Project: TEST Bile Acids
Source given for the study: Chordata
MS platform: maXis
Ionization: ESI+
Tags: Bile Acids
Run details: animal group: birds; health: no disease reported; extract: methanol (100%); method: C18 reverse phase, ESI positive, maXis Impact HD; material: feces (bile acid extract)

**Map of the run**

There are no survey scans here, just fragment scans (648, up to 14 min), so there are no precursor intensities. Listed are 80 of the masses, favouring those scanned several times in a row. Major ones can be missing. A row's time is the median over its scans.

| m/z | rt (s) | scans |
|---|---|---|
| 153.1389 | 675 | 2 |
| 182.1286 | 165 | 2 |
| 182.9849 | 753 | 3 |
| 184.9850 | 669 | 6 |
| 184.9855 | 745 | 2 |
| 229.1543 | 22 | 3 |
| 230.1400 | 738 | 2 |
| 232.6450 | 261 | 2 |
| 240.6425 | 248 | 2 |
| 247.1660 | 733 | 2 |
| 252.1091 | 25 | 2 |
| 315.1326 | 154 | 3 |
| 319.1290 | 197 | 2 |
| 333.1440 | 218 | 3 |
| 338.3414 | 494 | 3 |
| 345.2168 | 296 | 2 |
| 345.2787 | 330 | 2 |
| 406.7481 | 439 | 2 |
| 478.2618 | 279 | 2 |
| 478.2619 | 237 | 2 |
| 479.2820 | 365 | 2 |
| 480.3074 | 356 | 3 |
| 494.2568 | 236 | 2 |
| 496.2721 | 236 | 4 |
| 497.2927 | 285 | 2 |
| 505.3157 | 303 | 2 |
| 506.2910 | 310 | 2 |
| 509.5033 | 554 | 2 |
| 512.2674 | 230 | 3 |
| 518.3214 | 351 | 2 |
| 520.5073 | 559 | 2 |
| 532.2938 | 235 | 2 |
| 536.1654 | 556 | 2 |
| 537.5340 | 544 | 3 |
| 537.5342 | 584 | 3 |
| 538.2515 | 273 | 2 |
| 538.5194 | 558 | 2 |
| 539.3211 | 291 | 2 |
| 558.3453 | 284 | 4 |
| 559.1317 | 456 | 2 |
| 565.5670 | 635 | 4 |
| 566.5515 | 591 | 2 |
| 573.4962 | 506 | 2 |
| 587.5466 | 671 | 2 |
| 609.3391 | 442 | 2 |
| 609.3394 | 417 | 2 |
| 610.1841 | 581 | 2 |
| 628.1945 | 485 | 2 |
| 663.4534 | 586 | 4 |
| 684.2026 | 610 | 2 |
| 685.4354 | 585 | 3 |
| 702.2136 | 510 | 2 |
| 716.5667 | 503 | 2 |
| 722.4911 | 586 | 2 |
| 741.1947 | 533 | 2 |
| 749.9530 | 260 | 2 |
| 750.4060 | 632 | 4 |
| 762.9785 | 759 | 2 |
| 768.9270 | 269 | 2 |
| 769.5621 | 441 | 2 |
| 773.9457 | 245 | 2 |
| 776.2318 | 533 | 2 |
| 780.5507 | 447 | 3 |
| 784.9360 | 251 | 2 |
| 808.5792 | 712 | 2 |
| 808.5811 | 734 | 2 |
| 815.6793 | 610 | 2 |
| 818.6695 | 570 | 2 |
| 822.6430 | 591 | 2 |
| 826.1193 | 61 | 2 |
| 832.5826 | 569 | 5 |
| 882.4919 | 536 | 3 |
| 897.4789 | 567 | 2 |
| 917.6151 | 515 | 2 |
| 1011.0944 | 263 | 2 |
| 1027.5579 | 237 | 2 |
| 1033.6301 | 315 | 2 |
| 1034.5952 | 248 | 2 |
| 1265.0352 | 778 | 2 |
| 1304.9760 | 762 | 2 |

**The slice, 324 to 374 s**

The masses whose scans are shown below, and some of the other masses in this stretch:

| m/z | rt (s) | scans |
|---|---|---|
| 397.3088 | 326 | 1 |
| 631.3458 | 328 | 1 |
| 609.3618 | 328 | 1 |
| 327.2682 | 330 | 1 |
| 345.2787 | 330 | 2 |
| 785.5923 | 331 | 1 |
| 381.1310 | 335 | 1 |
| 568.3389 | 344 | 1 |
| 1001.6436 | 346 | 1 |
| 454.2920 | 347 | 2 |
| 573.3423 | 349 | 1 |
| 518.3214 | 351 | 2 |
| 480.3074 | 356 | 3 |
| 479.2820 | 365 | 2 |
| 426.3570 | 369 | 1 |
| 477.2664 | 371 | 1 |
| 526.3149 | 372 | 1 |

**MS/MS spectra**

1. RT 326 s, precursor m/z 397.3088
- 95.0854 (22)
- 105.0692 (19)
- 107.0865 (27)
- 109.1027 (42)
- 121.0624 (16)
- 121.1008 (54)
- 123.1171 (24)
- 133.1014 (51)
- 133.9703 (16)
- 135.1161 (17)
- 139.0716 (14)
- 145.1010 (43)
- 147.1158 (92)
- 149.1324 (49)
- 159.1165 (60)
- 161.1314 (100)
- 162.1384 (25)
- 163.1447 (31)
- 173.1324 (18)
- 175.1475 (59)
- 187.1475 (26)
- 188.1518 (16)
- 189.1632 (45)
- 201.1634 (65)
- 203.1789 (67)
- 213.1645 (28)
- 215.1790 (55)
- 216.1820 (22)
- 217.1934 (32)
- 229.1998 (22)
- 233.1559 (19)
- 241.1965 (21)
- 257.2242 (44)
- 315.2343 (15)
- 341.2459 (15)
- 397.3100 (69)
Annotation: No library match. No confident formula. Mass differences fit C4H8 to 341.2459. Small ions: 173.1324 C13H17+, 161.1314 C12H17+, 159.1165 C12H15+, 149.1324 C11H17+, 145.1010 C11H13+, 135.1161 C10H15+, 133.1014 C10H13+, 123.1171 C9H15+, 121.1008 C9H13+, 105.0692 C8H9+, 95.0854 C7H11+.

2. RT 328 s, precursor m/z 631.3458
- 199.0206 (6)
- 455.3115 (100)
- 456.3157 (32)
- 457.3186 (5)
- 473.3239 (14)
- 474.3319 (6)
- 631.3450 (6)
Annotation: The ion is C33H52NaO10+. This ion alone may not settle the call. (p = 0.96).
Assigned peaks: 631.3450 precursor; 455.3115 C27H44NaO4+; 199.0206 C6H8NaO6+

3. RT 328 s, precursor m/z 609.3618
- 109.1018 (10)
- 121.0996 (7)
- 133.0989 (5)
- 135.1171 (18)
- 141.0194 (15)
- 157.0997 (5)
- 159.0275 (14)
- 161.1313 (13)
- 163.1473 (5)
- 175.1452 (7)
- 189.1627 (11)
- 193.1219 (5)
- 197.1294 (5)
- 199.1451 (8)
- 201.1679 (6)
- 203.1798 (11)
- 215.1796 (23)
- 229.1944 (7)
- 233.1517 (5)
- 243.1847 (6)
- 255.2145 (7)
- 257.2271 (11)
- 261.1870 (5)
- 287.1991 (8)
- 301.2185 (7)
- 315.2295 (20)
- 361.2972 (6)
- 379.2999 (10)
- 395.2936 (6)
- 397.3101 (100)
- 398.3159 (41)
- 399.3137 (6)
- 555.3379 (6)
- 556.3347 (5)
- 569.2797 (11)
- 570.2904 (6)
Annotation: The ion is C33H53O10+. (p = 0.98). Class: Steroids and steroid derivatives.
Assigned peaks: 397.3101 C27H41O2+; 395.2936 C27H39O2+; 379.2999 C27H39O+; 287.1991 C19H27O2+; 257.2271 C19H29+; 229.1944 C17H25+; 215.1796 C16H23+; 203.1798 C15H23+; 193.1219 C12H17O2+; 189.1627 C14H21+; 163.1473 C12H19+; 161.1313 C12H17+; 135.1171 C10H15+; 109.1018 C8H13+

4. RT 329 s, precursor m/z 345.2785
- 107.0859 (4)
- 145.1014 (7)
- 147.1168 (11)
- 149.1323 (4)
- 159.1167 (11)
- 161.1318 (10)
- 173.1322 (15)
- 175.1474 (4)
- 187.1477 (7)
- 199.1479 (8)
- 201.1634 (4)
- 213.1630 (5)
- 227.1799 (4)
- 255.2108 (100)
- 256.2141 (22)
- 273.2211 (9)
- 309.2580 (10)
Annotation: The ion is C23H37O2+. (p = 0.99).
Assigned peaks: 309.2580 C23H33+; 273.2211 C19H29O+; 255.2108 C19H27+; 227.1799 C17H23+; 213.1630 C16H21+; 201.1634 C15H21+; 199.1479 C15H19+; 187.1477 C14H19+; 175.1474 C13H19+; 173.1322 C13H17+; 161.1318 C12H17+; 159.1167 C12H15+; 149.1323 C11H17+; 147.1168 C11H15+; 145.1014 C11H13+; 107.0859 C8H11+
Possible structures for C23H36O2 [M+H]+ (probability): 0.19 CC(=O)C(C)C1CCC2C3CC=C4CC(O)CCC4(C)C3CCC12C; 0.81 none of these

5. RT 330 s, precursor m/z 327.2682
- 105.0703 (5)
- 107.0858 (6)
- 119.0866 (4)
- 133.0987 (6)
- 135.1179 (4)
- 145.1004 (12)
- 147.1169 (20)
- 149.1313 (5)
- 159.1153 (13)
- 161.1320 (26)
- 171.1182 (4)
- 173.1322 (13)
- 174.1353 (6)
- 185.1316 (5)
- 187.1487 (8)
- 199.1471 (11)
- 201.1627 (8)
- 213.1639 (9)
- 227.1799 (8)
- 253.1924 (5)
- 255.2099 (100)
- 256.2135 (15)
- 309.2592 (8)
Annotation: The ion is C23H35O+. (p = 1.00).
Assigned peaks: 255.2099 C19H27+; 227.1799 C17H23+; 213.1639 C16H21+; 201.1627 C15H21+; 199.1471 C15H19+; 187.1487 C14H19+; 185.1316 C14H17+; 173.1322 C13H17+; 161.1320 C12H17+; 149.1313 C11H17+; 147.1169 C11H15+; 145.1004 C11H13+; 107.0858 C8H11+; 105.0703 C8H9+

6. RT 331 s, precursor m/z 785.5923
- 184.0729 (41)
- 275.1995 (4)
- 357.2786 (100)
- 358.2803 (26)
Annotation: [2M+H]+, C24H40O4, CC(CCC(=O)O)C1CCC2C3C(O)CC4CC(O)CCC4(C)C3CCC12C, ChenoDeoxyCholic acid [level 2] The spectrum does not separate it from Hyodeoxycholic acid (CC(CCC(=O)O)C1CCC2C3CC(O)C4CC(O)CCC4(C)C3CCC12C).
Assigned peaks: 357.2786 C24H37O2+; 275.1995 C18H27O2+

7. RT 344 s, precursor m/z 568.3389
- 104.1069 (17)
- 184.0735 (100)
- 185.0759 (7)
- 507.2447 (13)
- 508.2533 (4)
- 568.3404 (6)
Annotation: Probably LPC 22:6, C30H50NO7P, as [M+H]+. (p = 0.82).
Assigned peaks: 568.3404 precursor; 184.0735 C5H15NO4P+; 104.1069 C5H14NO+

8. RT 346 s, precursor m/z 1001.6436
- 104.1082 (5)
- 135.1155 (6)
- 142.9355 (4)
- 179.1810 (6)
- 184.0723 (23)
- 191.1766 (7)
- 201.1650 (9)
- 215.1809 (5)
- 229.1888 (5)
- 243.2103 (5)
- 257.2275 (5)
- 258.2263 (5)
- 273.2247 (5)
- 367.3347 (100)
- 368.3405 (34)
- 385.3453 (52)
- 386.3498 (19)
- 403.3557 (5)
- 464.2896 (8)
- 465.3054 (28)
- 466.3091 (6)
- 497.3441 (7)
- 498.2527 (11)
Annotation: Ion formula probably C54H97O12S2+. (p = 0.69).
Assigned peaks: 403.3557 C27H47O2+; 385.3453 C27H45O+; 367.3347 C27H43+; 273.2247 C16H33OS+; 243.2103 C18H27+

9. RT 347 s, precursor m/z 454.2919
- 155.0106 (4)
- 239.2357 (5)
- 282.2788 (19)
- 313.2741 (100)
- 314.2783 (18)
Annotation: Level 3: LPE 16:0 | C21H44NO7P | [M+H]+.
Assigned peaks: 313.2741 C19H37O3+; 282.2788 C18H36NO+; 239.2357 C16H31O+; 155.0106 C3H8O5P+

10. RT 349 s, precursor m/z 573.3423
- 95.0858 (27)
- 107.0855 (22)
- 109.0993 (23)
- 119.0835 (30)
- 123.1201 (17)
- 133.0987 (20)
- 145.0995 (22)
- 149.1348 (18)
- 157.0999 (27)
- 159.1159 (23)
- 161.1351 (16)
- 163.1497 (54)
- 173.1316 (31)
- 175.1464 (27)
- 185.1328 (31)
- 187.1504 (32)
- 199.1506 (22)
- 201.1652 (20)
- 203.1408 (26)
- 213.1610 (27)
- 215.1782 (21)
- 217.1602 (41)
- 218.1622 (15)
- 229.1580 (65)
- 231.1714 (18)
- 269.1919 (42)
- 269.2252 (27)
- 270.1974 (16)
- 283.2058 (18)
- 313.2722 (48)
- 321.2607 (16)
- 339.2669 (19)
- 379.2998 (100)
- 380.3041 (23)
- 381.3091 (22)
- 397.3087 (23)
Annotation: Ion formula probably C33H49O8+.

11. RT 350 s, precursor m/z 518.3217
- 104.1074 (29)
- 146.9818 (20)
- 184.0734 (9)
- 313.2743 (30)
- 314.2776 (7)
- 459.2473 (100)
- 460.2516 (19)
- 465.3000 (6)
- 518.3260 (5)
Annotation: [M+Na]+ of LPC 16:0, C24H50NO7P. (p = 0.96).
Assigned peaks: 518.3260 precursor; 459.2473 C21H41NaO7P+; 313.2743 C19H37O3+; 146.9818 C2H5NaO4P+; 104.1074 C5H14NO+

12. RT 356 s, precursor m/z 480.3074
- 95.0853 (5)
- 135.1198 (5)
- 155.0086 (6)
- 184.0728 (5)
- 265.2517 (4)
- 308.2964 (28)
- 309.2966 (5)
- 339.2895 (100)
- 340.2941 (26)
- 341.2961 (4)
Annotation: Fragments are those of a lysophosphatidylethanolamine. Mass fits LPE 18:1, C23H46NO7P, as [M+H]+. Double-bond position and branching are not determined.
Assigned peaks: 339.2895 C21H39O3+; 265.2517 C18H33O+; 95.0853 C7H11+

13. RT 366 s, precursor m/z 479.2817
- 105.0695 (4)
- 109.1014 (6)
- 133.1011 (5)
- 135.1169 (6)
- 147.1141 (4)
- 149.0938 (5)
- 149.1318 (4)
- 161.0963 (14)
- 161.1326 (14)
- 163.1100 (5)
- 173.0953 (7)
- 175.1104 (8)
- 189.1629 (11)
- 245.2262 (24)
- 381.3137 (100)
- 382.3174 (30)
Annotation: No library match. No confident formula. Small ions: 161.1326 C12H17+, 135.1169 C10H15+, 109.1014 C8H13+.

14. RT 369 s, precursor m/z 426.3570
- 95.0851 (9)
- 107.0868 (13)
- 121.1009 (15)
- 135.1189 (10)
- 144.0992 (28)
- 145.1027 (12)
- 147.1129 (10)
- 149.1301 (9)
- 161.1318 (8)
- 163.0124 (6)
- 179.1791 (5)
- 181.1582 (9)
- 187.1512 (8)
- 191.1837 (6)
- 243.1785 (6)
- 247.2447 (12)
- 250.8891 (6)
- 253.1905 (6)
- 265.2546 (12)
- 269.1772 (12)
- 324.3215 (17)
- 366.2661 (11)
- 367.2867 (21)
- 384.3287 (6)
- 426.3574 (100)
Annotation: Ion formula probably C25H48NO4+.

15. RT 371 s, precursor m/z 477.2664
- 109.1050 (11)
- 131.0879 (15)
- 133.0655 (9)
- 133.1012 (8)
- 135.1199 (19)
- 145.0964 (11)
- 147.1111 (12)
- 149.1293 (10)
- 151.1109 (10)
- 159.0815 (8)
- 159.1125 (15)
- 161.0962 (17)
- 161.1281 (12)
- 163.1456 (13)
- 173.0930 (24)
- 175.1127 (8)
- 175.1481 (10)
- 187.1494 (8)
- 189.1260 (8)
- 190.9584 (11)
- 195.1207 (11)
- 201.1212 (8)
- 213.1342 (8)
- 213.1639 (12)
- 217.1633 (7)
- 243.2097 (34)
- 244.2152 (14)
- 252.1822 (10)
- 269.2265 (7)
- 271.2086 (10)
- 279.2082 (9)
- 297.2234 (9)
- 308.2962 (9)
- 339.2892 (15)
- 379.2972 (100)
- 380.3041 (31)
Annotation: Ion formula probably C27H41O5S+.

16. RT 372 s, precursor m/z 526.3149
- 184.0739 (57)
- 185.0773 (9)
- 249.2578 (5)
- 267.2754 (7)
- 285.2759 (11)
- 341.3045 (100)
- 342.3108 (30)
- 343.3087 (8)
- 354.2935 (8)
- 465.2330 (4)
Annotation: A weak lead: LPS 18:0, C24H48NO9P, [M+H]+. (p = 0.53).
Assigned peaks: 341.3045 C21H41O3+; 249.2578 C18H33+; 184.0739 C5H15NO4P+

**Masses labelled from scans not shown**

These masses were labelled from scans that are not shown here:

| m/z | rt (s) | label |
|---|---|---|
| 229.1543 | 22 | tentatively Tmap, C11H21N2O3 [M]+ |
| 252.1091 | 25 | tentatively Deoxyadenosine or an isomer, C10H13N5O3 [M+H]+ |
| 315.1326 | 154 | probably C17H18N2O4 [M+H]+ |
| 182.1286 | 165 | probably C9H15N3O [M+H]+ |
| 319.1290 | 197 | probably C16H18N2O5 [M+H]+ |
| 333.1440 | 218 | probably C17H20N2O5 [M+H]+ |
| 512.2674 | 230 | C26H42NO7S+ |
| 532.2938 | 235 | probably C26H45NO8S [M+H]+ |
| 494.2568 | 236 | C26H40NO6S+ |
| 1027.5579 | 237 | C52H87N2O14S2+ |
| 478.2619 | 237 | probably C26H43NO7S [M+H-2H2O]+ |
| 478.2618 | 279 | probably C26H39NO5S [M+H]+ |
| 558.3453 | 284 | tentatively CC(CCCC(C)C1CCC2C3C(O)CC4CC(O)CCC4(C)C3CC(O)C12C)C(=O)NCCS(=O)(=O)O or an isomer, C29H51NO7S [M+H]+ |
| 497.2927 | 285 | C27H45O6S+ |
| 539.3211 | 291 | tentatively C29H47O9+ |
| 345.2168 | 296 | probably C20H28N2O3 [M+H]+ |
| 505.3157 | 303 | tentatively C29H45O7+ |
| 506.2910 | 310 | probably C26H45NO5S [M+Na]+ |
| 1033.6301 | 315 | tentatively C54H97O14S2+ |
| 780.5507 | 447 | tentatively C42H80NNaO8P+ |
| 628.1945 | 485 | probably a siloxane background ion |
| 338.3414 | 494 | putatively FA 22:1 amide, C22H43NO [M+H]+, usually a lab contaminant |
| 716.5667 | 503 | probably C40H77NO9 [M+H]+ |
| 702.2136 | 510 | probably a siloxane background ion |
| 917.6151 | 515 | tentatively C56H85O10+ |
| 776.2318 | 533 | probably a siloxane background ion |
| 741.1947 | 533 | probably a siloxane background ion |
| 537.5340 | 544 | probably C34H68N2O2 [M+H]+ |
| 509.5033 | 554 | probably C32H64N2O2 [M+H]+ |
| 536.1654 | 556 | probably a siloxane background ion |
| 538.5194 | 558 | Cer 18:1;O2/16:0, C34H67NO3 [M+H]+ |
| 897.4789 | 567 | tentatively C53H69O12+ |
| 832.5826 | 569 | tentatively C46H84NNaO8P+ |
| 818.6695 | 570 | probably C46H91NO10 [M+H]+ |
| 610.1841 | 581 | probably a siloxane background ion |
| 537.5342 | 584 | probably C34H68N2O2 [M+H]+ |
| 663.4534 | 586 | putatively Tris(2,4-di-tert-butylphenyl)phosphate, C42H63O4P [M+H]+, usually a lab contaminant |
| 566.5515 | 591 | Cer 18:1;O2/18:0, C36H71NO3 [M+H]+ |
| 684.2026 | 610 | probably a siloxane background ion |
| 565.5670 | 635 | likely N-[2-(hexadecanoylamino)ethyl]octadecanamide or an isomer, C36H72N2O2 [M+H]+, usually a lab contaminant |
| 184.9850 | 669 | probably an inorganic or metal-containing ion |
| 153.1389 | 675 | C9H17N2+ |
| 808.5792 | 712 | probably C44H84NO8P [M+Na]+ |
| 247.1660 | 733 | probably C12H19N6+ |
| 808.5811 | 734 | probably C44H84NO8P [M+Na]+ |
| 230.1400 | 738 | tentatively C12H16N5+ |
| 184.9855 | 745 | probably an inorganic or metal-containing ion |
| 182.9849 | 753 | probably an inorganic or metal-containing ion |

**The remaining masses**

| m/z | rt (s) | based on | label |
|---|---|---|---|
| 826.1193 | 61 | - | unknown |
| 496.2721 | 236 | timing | probably [M+H-2H2O]+ of the molecule that gives 532.2938 (C26H45NO8S) |
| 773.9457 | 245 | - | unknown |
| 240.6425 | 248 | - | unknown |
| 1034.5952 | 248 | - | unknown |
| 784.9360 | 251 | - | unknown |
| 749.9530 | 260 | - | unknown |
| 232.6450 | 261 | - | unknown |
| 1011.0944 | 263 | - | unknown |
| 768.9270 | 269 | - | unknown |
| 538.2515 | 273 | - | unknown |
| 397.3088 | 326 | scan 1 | unknown |
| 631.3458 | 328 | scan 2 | probably C33H52NaO10+ |
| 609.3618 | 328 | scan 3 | C33H53O10+ |
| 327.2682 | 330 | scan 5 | C23H35O+ |
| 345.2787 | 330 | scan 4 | C23H37O2+ |
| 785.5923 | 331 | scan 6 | putatively ChenoDeoxyCholic acid or an isomer, C24H40O4 [2M+H]+ |
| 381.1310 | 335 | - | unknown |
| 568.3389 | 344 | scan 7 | likely LPC 22:6, C30H50NO7P [M+H]+ |
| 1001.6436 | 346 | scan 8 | tentatively C54H97O12S2+ |
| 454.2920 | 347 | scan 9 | LPE 16:0, C21H44NO7P [M+H]+ |
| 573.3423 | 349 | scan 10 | tentatively C33H49O8+ |
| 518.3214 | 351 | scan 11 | LPC 16:0, C24H50NO7P [M+Na]+ |
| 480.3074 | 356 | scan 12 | LPE 18:1, C23H46NO7P [M+H]+ |
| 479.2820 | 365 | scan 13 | unknown |
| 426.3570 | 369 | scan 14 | tentatively C25H48NO4+ |
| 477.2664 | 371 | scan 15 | tentatively C27H41O5S+ |
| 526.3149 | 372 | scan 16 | tentatively LPS 18:0, C24H48NO9P [M+H]+ |
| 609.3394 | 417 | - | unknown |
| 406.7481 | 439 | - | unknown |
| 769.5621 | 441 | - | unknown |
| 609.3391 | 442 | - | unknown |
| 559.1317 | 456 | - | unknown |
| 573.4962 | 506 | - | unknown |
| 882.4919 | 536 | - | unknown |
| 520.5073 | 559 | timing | probably [M+H-H2O]+ of the molecule that gives 538.5194 (Cer 18:1;O2/16:0) |
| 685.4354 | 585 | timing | probably [M+Na]+ of the molecule that gives 663.4534 (putatively Tris(2,4-di-tert-butylphenyl)phosphate), usually a lab contaminant |
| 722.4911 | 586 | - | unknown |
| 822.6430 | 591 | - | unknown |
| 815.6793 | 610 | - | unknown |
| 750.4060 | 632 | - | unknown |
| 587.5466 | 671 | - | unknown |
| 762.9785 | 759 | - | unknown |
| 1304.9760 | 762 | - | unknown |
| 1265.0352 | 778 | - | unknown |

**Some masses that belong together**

- At 235 s, 2 masses probably come from one molecule, C26H45NO8S: 532.2938 [M+H]+ and 496.2721 [M+H-2H2O]+.
- At 558 s, 2 masses probably come from one molecule, Cer 18:1;O2/16:0 (C34H67NO3): 538.5194 [M+H]+ and 520.5073 [M+H-H2O]+.
- At 586 s, 2 masses probably come from one molecule, putatively Tris(2,4-di-tert-butylphenyl)phosphate (C42H63O4P), usually a lab contaminant: 663.4534 [M+H]+ and 685.4354 [M+Na]+.